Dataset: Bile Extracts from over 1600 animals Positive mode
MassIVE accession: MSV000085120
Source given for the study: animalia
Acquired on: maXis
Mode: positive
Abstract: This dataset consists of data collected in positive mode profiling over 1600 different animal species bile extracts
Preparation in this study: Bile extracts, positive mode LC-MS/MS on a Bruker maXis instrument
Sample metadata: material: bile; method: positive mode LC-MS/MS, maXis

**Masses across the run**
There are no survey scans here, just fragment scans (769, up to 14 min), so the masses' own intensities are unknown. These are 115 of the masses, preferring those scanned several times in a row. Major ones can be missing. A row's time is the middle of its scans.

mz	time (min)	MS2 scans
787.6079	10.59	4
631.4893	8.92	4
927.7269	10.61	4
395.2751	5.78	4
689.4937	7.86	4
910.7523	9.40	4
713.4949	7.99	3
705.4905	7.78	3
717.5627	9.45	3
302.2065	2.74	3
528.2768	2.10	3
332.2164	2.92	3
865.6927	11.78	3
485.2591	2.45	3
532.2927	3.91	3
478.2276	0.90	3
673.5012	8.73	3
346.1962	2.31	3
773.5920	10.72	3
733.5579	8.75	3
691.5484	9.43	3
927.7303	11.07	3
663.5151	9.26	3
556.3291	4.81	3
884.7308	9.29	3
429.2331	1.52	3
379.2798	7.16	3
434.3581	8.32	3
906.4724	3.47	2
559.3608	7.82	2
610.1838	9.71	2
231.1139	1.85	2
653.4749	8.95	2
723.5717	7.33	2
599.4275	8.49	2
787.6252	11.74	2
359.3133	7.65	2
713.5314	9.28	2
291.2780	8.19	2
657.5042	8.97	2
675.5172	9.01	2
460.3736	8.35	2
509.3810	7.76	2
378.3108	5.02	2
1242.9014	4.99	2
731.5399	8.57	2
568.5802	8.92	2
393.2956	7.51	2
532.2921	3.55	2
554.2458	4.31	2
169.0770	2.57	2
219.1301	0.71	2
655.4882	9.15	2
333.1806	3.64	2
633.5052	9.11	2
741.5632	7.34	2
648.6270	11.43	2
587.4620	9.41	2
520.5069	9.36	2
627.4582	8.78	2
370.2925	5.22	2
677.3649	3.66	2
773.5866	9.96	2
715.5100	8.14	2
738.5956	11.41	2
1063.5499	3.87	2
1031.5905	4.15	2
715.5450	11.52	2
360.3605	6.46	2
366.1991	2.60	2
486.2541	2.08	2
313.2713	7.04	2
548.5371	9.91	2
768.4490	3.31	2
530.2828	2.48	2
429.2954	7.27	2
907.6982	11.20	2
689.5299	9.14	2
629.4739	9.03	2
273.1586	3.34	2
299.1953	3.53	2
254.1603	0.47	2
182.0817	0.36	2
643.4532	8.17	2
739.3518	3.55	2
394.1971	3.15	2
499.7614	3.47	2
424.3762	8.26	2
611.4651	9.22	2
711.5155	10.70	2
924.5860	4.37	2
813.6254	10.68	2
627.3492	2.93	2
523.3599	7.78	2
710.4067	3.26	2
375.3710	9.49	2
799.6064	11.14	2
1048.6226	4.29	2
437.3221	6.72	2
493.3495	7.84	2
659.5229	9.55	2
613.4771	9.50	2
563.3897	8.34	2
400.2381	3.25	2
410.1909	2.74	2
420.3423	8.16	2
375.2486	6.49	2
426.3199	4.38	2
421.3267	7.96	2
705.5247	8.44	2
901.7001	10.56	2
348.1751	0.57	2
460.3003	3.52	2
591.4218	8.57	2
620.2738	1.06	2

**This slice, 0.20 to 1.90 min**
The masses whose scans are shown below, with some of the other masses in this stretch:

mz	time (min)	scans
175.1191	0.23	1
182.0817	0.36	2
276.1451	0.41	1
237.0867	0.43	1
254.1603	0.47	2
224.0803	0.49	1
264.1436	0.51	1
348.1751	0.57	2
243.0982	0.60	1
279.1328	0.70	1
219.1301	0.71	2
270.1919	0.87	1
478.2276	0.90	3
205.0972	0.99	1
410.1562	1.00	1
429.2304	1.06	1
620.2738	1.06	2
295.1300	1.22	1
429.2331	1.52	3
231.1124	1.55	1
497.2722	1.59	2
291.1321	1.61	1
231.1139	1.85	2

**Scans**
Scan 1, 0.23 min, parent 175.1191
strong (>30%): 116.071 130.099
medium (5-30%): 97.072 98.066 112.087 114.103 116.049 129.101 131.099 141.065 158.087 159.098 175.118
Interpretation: [M+H]+ of C6H14N4O2; best candidate, uncertain: Arginine, NC(N)=NCCCC(N)C(=O)O. Class: Carboxylic acids and derivatives.
Annotated peaks:
- 112.087: C5H10N3+ (CH5NO2 lost)
- 114.103: C5H12N3+ (CH3NO2 lost)
- 116.071: C5H10NO2+ (CH5N3 lost)
- 130.099: C5H12N3O+ (CH3NO lost)
- 175.118: C6H15N4O2+ precursor
Chance of each structure for C6H14N4O2 [M+H]+:
- 0.63 Arginine, NC(N)=NCCCC(N)C(=O)O
- 0.37 something else

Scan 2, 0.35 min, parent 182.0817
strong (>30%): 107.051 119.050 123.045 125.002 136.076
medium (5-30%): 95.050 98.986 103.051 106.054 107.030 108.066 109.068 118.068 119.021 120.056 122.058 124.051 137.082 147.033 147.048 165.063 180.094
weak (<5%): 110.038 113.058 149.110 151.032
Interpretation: Tentative composition C9H12NO3+. A better scan would help confirm this.
Annotated peaks:
- 95.050: C6H7O+ (C3H5NO2 lost)
- 119.050: C8H7O+ (CH5NO2 lost)
- 123.045: C7H7O2+ (C2H5NO lost)
- 136.076: C8H10NO+ (CH2O2 lost)
Chance of each structure for C9H11NO3 [M+H]+:
- 0.24 o-Tyrosine, NC(Cc1ccccc1O)C(=O)O
- 0.18 Tyrosine, NC(Cc1ccc(O)cc1)C(=O)O
- 0.03 3-Hydroxyphenylalanine, NC(Cc1cccc(O)c1)C(=O)O
- 0.55 something else

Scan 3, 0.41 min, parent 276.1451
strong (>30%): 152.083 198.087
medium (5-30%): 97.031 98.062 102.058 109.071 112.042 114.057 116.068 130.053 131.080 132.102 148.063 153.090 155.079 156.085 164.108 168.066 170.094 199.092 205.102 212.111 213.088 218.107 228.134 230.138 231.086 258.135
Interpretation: Tentative composition C12H22NO6+. A better scan would help confirm this.
Annotated peaks:
- 114.057: C5H8NO2+ (C7H14O4 lost)
- 132.102: C6H14NO2+ (C6H8O4 lost)
- 164.108: C10H14NO+
- 230.138: C11H20NO4+ (CH2O2 lost)
- 231.086: C10H15O6+ (C2H7N lost)
- 258.135: C12H20NO5+ (H2O lost)

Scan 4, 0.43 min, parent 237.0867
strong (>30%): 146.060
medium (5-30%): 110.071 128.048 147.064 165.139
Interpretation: C11H13N2O4+; most likely C11H12N2O4 as [M+H]+. No structure assigned.
Annotated peaks:
- 146.060: C9H8NO+ (C2H5NO3 lost)
Chance of each structure for C11H12N2O4 [M+H]+:
- 0.21 3-(3-hydroxy-2-oxo-2,3-dihydro-1H-indol-3-yl)-alanine, NC(CC1(O)C(=O)Nc2ccccc21)C(=O)O
- 0.11 Formylkynurenine, NC(CC(=O)c1ccccc1NC=O)C(=O)O
- 0.68 something else

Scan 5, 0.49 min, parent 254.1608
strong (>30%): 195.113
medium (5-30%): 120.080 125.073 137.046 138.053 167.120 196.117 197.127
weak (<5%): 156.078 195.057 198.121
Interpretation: [M+H]+ of C11H19N5O2; a weak lead is Verpacamide A, NC(N)=NCCCC1NC(=O)C2CCCN2C1=O or something close to it. A better scan would help confirm this.
Annotated peaks:
- 120.080: C8H10N+ (C3H10N4O2 lost)
- 137.046: C5H5N4O+ (C6H15NO lost)
- 156.078: C6H10N3O2+ (C5H10N2 lost)
- 195.113: C10H15N2O2+ (CH5N3 lost)

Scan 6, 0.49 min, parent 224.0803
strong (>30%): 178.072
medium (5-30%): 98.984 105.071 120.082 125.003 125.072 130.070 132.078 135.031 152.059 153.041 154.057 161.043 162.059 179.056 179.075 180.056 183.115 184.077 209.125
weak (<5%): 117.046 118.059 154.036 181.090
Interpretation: By mass alone: 125.072 C6H9N2O+, 120.082 C8H10N+.

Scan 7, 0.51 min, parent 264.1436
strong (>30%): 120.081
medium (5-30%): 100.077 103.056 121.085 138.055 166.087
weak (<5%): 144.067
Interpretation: C11H22NO6+; most likely C11H21NO6 as [M+H]+. No structure assigned. Class: Carboxylic acids and derivatives. A better scan would help confirm this.
Annotated peaks:
- 100.077: C5H10NO+ (C6H12O5 lost)
- 103.056: C8H7+
- 120.081: C8H10N+
- 138.055: C7H8NO2+
- 144.067: C6H10NO3+ (C5H12O3 lost)
- 166.087: C9H12NO2+
Chance of each structure for C11H21NO6 [M+H]+:
- 0.15 CC(C)CC(NCC(=O)C(O)C(O)CO)C(=O)O
- 0.13 CC(C)CC(NCC1(O)OCC(O)C1O)C(=O)O (in silico)
- 0.72 something else

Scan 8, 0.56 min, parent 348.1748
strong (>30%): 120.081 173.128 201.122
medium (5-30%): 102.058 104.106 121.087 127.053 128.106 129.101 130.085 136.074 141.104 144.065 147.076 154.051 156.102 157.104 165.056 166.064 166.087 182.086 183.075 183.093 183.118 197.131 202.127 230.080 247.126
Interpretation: By mass alone: 141.104 C7H13N2O+, 104.106 C5H14NO+.

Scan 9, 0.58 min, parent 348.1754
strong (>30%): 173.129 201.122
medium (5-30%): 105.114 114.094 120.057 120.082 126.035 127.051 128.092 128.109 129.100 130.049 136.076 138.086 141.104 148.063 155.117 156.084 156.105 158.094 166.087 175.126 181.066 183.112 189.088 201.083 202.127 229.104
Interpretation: By mass alone: 120.082 C8H10N+, 105.114 C3H13N4+.

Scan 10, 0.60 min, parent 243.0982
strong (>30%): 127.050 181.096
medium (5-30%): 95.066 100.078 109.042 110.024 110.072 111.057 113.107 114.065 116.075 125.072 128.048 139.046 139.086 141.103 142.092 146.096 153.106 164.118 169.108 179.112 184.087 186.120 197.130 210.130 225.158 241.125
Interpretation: [M+H]+ of C10H14N2O5; a weak lead is 5-Methyl-3-deoxyuridine, Cc1cn(C2OC(CO)CC2O)c(=O)[nH]c1=O or something close to it. A better scan would help confirm this.
Annotated peaks:
- 110.024: C5H4NO2+ (C5H11NO3 lost)
- 113.107: C6H13N2+ (C4H2O5 lost)
- 125.072: C6H9N2O+ (C4H6O4 lost)
- 127.050: C5H7N2O2+ (C5H8O3 lost)
- 128.048: C9H6N+
- 139.086: C7H11N2O+ (C3H4O4 lost)
- 141.103: C7H13N2O+ (C3H2O4 lost)
- 181.096: C9H13N2O2+ (CH2O3 lost)

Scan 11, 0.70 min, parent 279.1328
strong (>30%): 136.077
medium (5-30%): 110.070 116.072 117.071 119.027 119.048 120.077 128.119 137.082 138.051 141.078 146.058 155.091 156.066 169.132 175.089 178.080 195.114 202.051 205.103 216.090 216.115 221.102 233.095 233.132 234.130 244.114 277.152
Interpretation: C14H19N2O4+; most likely C14H18N2O4 as [M+H]+. No structure assigned. Class: Carboxylic acids and derivatives. A better scan would help confirm this.
Annotated peaks:
- 116.072: C5H10NO2+ (C9H9NO2 lost)
- 117.071: C9H9+ (C5H10N2O4 lost)
- 119.048: C8H7O+ (C6H12N2O3 lost)
- 136.077: C8H10NO+ (C6H9NO3 lost)
- 156.066: C7H10NO3+ (C7H9NO lost)
- 195.114: C10H15N2O2+ (C4H4O2 lost)
- 202.051: C11H8NO3+
Chance of each structure for C14H18N2O4 [M+H]+:
- 0.13 tyrosyl-proline, NC(Cc1ccc(O)cc1)C(=O)N1CCCC1C(=O)O
- 0.87 something else

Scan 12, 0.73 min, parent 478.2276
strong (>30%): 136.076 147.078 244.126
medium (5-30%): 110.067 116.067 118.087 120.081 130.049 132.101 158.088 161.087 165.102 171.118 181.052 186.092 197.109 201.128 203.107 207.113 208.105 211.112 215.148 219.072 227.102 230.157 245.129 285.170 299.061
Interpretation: By mass alone: 120.081 C8H10N+, 118.087 C5H12NO2+. Possible markers: 120.081 (phenylalanine immonium).

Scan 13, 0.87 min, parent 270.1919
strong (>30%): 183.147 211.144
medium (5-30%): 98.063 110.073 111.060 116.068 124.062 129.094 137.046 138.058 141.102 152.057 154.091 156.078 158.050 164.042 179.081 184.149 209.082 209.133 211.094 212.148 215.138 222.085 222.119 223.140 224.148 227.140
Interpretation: [M+H]+ of C12H23N5O2; a weak lead is cyclo(L-Leu-Arg), CC(C)CC1NC(=O)C(CCCNC(=N)N)NC1=O or something close to it. Class: Carboxylic acids and derivatives. A better scan would help confirm this.
Annotated peaks:
- 137.046: C5H5N4O+
- 141.102: C7H13N2O+ (C5H11N3O lost)
- 156.078: C6H10N3O2+ (C6H14N2 lost)
- 211.144: C11H19N2O2+ (CH5N3 lost)

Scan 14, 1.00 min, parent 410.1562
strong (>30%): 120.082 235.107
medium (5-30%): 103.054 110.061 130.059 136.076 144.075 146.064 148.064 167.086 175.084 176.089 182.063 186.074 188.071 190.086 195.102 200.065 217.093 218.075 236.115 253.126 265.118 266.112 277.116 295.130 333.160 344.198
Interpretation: Tentative composition C18H24N3O8+.
Annotated peaks:
- 103.054: C8H7+
- 110.061: C6H8NO+
- 120.082: C8H10N+
- 136.076: C8H10NO+
- 167.086: C13H11+
- 186.074: C3H12N3O6+
- 188.071: C11H10NO2+
- 190.086: C11H12NO2+
- 195.102: C11H15O3+
- 235.107: C12H15N2O3+ (C6H9NO5 lost)
- 236.115: C9H18NO6+ (C9H6N2O2 lost)
- 265.118: C13H17N2O4+ (C5H7NO4 lost)
- 295.130: C14H19N2O5+ (C4H5NO3 lost)
Chance of each structure for C18H23N3O8 [M+H]+:
- 0.17 Asp-Phe-Glu, NC(CC(=O)O)C(=O)NC(Cc1ccccc1)C(=O)NC(CCC(=O)O)C(=O)O
- 0.09 Phe-Asp-Glu, NC(Cc1ccccc1)C(=O)NC(CC(=O)O)C(=O)NC(CCC(=O)O)C(=O)O
- 0.74 something else

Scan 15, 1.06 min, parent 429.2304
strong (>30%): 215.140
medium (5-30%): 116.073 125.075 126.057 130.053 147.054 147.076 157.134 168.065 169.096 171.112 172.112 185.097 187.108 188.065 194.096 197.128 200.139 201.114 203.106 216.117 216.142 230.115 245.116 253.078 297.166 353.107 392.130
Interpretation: Tentative composition C19H33N4O7+. A better scan would help confirm this.
Annotated peaks:
- 147.054: C8H7N2O+
- 147.076: C5H11N2O3+
- 157.134: C8H17N2O+
- 169.096: C8H13N2O2+
- 171.112: C8H15N2O2+
- 172.112: C12H14N+
- 185.097: C13H13O+
- 187.108: C8H15N2O3+
- 194.096: C14H12N+
- 197.128: C10H17N2O2+
- 200.139: C9H18N3O2+
- 203.106: C13H15O2+
- 215.140: C10H19N2O3+
- 245.116: C10H17N2O5+ (C9H16N2O2 lost)
- 253.078: C6H13N4O7+ (C13H20 lost)
- 297.166: C11H25N2O7+ (C8H8N2 lost)

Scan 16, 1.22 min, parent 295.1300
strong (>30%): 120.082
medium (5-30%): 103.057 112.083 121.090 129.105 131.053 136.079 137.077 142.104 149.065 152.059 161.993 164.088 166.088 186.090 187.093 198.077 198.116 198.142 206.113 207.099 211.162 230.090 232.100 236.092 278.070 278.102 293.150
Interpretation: [M+H]+ of C14H18N2O5; best candidate, uncertain: Glutamylphenylalanine, NC(CCC(=O)NC(Cc1ccccc1)C(=O)O)C(=O)O. Class: Carboxylic acids and derivatives.
Annotated peaks:
- 120.082: C8H10N+ (C6H9NO5 lost)
- 166.088: C9H12NO2+ (C5H7NO3 lost)
- 198.077: C9H12NO4+ (C5H7NO lost)
- 207.099: C7H15N2O5+ (C7H4 lost)
- 236.092: C12H14NO4+ (C2H5NO lost)
- 278.102: C14H16NO5+ (NH3 lost)
Chance of each structure for C14H18N2O5 [M+H]+:
- 0.58 Glutamylphenylalanine, NC(CCC(=O)NC(Cc1ccccc1)C(=O)O)C(=O)O
- 0.42 something else

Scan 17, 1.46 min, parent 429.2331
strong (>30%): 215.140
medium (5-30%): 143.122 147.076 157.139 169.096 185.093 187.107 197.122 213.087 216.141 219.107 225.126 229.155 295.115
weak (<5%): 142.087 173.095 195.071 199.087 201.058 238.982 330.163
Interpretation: C19H33N4O7+; most likely C19H32N4O7 as [M+H]+. No structure assigned. Class: Polypeptides. A better scan would help confirm this.
Annotated peaks:
- 142.087: C7H12NO2+
- 147.076: C5H11N2O3+
- 169.096: C8H13N2O2+
- 185.093: C8H13N2O3+
- 187.107: C8H15N2O3+
- 195.071: C4H11N4O5+
- 199.087: C12H11N2O+
- 213.087: C9H13N2O4+
- 215.140: C10H19N2O3+
- 229.155: C11H21N2O3+
Chance of each structure for C19H32N4O7 [M+H]+:
- 0.11 CC(C)C(N)C(=O)NC(CC(=O)O)C(=O)N1CCCC1C(=O)NC(C(=O)O)C(C)C (in silico)
- 0.89 something else

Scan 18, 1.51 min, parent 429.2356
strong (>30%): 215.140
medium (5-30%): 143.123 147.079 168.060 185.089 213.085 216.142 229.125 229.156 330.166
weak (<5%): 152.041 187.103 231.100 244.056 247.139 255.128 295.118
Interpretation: C19H33N4O7+; most likely C19H32N4O7 as [M+H]+. No structure assigned. A better scan would help confirm this.
Annotated peaks:
- 215.140: C10H19N2O3+
- 229.156: C11H21N2O3+
- 244.056: C8H10N3O6+ (C11H23NO lost)
- 247.139: C9H19N4O4+ (C10H14O3 lost)
- 295.118: C15H19O6+ (C4H14N4O lost)
- 330.166: C14H24N3O6+ (C5H9NO lost)
Chance of each structure for C19H32N4O7 [M+H]+:
- 0.11 CC(C)C(N)C(=O)NC(CC(=O)O)C(=O)N1CCCC1C(=O)NC(C(=O)O)C(C)C (in silico)
- 0.89 something else

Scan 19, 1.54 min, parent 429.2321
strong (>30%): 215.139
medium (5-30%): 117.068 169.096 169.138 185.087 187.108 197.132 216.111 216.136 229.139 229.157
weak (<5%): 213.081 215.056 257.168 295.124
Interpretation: C19H33N4O7+; most likely C19H32N4O7 as [M+H]+. No structure assigned. Class: Polypeptides.
Annotated peaks:
- 169.096: C8H13N2O2+
- 187.108: C8H15N2O3+
- 197.132: C15H17+
- 213.081: C4H13N4O6+
- 215.139: C10H19N2O3+
- 216.136: C9H18N3O3+
- 257.168: C16H21N2O+
- 295.124: C9H19N4O7+ (C10H14 lost)
Chance of each structure for C19H32N4O7 [M+H]+:
- 0.14 CC(C)C(N)C(=O)NC(CC(=O)O)C(=O)N1CCCC1C(=O)NC(C(=O)O)C(C)C (in silico)
- 0.03 CC(C)C(NC(=O)C1CCCN1C(=O)C(NC(=O)C(N)CC(=O)O)C(C)C)C(=O)O (in silico)
- 0.83 something else

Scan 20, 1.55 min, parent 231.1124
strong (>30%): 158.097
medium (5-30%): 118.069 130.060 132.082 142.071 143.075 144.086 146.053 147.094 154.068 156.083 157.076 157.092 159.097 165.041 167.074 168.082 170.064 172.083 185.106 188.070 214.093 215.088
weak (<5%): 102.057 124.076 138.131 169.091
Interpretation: Likely Tetrahydroharman-3-carboxylic acid, CC1NC(C(=O)O)Cc2c1[nH]c1ccccc21 (C13H14N2O2, [M+H]+). A better scan would help confirm this.
Annotated peaks:
- 124.076: C7H10NO+ (C6H5NO lost)
- 132.082: C9H10N+ (C4H5NO2 lost)
- 157.076: C10H9N2+ (C3H6O2 lost)
- 158.097: C11H12N+ (C2H3NO2 lost)
- 168.082: C12H10N+ (CH5NO2 lost)
- 188.070: C11H10NO2+ (C2H5N lost)
Chance of each structure for C13H14N2O2 [M+H]+:
- 0.80 Tetrahydroharman-3-carboxylic acid, CC1NC(C(=O)O)Cc2c1[nH]c1ccccc21
- 0.20 something else

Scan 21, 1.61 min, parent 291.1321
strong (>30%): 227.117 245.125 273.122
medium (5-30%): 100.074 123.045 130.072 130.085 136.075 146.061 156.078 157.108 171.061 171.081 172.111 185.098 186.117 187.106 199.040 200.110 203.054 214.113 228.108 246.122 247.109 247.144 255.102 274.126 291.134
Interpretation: C15H19N2O4+; most likely C15H18N2O4 as [M+H]+. No structure assigned.
Annotated peaks:
- 123.045: C7H7O2+ (C8H12N2O2 lost)
- 136.075: C8H10NO+ (C7H9NO3 lost)
- 146.061: C9H8NO+ (C6H11NO3 lost)
- 171.081: C12H11O+ (C3H8N2O3 lost)
- 199.040: C12H7O3+
- 227.117: C14H15N2O+ (CH2O2 + H2O lost)
- 247.109: C13H15N2O3+ (C2H4O lost)
- 247.144: C14H19N2O2+ (CO2 lost)
- 273.122: C15H17N2O3+ (H2O lost)
- 291.134: C15H19N2O4+ precursor

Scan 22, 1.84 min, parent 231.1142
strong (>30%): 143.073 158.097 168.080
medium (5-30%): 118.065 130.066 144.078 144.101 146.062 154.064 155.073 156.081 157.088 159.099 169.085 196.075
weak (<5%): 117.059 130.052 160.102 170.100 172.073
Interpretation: Putatively Tetrahydroharman-3-carboxylic acid (C13H14N2O2, [M+H]+): CC1NC(C(=O)O)Cc2c1[nH]c1ccccc21. (Alkaloids and derivatives / Harmala alkaloids).
Annotated peaks:
- 118.065: C8H8N+ (C5H7NO2 lost)
- 130.066: C9H8N+ indolylmethyl (quinolinium)
- 146.062: C9H8NO+ (C4H7NO lost)
- 154.064: C11H8N+ (C2H7NO2 lost)
- 156.081: C11H10N+ (C2H5NO2 lost)
- 158.097: C11H12N+ (C2H3NO2 lost)
- 168.080: C12H10N+ (CH5NO2 lost)
- 196.075: C13H10NO+ (H2O + NH3 lost)

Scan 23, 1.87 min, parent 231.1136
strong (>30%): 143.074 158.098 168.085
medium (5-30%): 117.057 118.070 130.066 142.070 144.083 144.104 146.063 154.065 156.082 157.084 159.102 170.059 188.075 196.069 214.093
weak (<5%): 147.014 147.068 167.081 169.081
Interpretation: Likely Tetrahydroharman-3-carboxylic acid, CC1NC(C(=O)O)Cc2c1[nH]c1ccccc21 (C13H14N2O2, [M+H]+). Class: Harmala alkaloids.
Annotated peaks:
- 130.066: C9H8N+ indolylmethyl (quinolinium)
- 154.065: C11H8N+ (C2H7NO2 lost)
- 156.082: C11H10N+ (C2H5NO2 lost)
- 158.098: C11H12N+ (C2H3NO2 lost)
- 167.081: C8H11N2O2+ (C5H4 lost)
- 170.059: C11H8NO+ (C2H7NO lost)
Chance of each structure for C13H14N2O2 [M+H]+:
- 0.84 Tetrahydroharman-3-carboxylic acid, CC1NC(C(=O)O)Cc2c1[nH]c1ccccc21
- 0.16 something else

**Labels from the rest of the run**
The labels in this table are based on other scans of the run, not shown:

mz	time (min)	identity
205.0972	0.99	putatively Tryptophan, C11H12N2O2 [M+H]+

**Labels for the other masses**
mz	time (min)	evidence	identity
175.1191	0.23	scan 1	tentatively Arginine, C6H14N4O2 [M+H]+
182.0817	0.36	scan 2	tentatively C9H12NO3+
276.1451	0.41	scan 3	tentatively C12H22NO6+
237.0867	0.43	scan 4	probably C11H12N2O4 [M+H]+
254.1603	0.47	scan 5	tentatively Verpacamide A or an isomer, C11H19N5O2 [M+H]+
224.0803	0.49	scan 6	unlabelled
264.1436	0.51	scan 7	probably C11H21NO6 [M+H]+
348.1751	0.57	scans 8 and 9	unlabelled
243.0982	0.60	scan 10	tentatively 5-Methyl-3-deoxyuridine or an isomer, C10H14N2O5 [M+H]+
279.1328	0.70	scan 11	probably C14H18N2O4 [M+H]+
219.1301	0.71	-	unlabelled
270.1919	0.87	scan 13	tentatively cyclo(L-Leu-Arg) or an isomer, C12H23N5O2 [M+H]+
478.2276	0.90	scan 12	unlabelled
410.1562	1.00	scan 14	tentatively C18H24N3O8+
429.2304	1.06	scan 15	tentatively C19H33N4O7+
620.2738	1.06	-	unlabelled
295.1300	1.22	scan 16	tentatively Glutamylphenylalanine, C14H18N2O5 [M+H]+
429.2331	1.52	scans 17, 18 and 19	probably C19H32N4O7 [M+H]+
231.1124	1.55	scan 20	likely Tetrahydroharman-3-carboxylic acid, C13H14N2O2 [M+H]+
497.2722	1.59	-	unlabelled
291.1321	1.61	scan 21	probably C15H18N2O4 [M+H]+
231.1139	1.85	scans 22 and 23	putatively Tetrahydroharman-3-carboxylic acid, C13H14N2O2 [M+H]+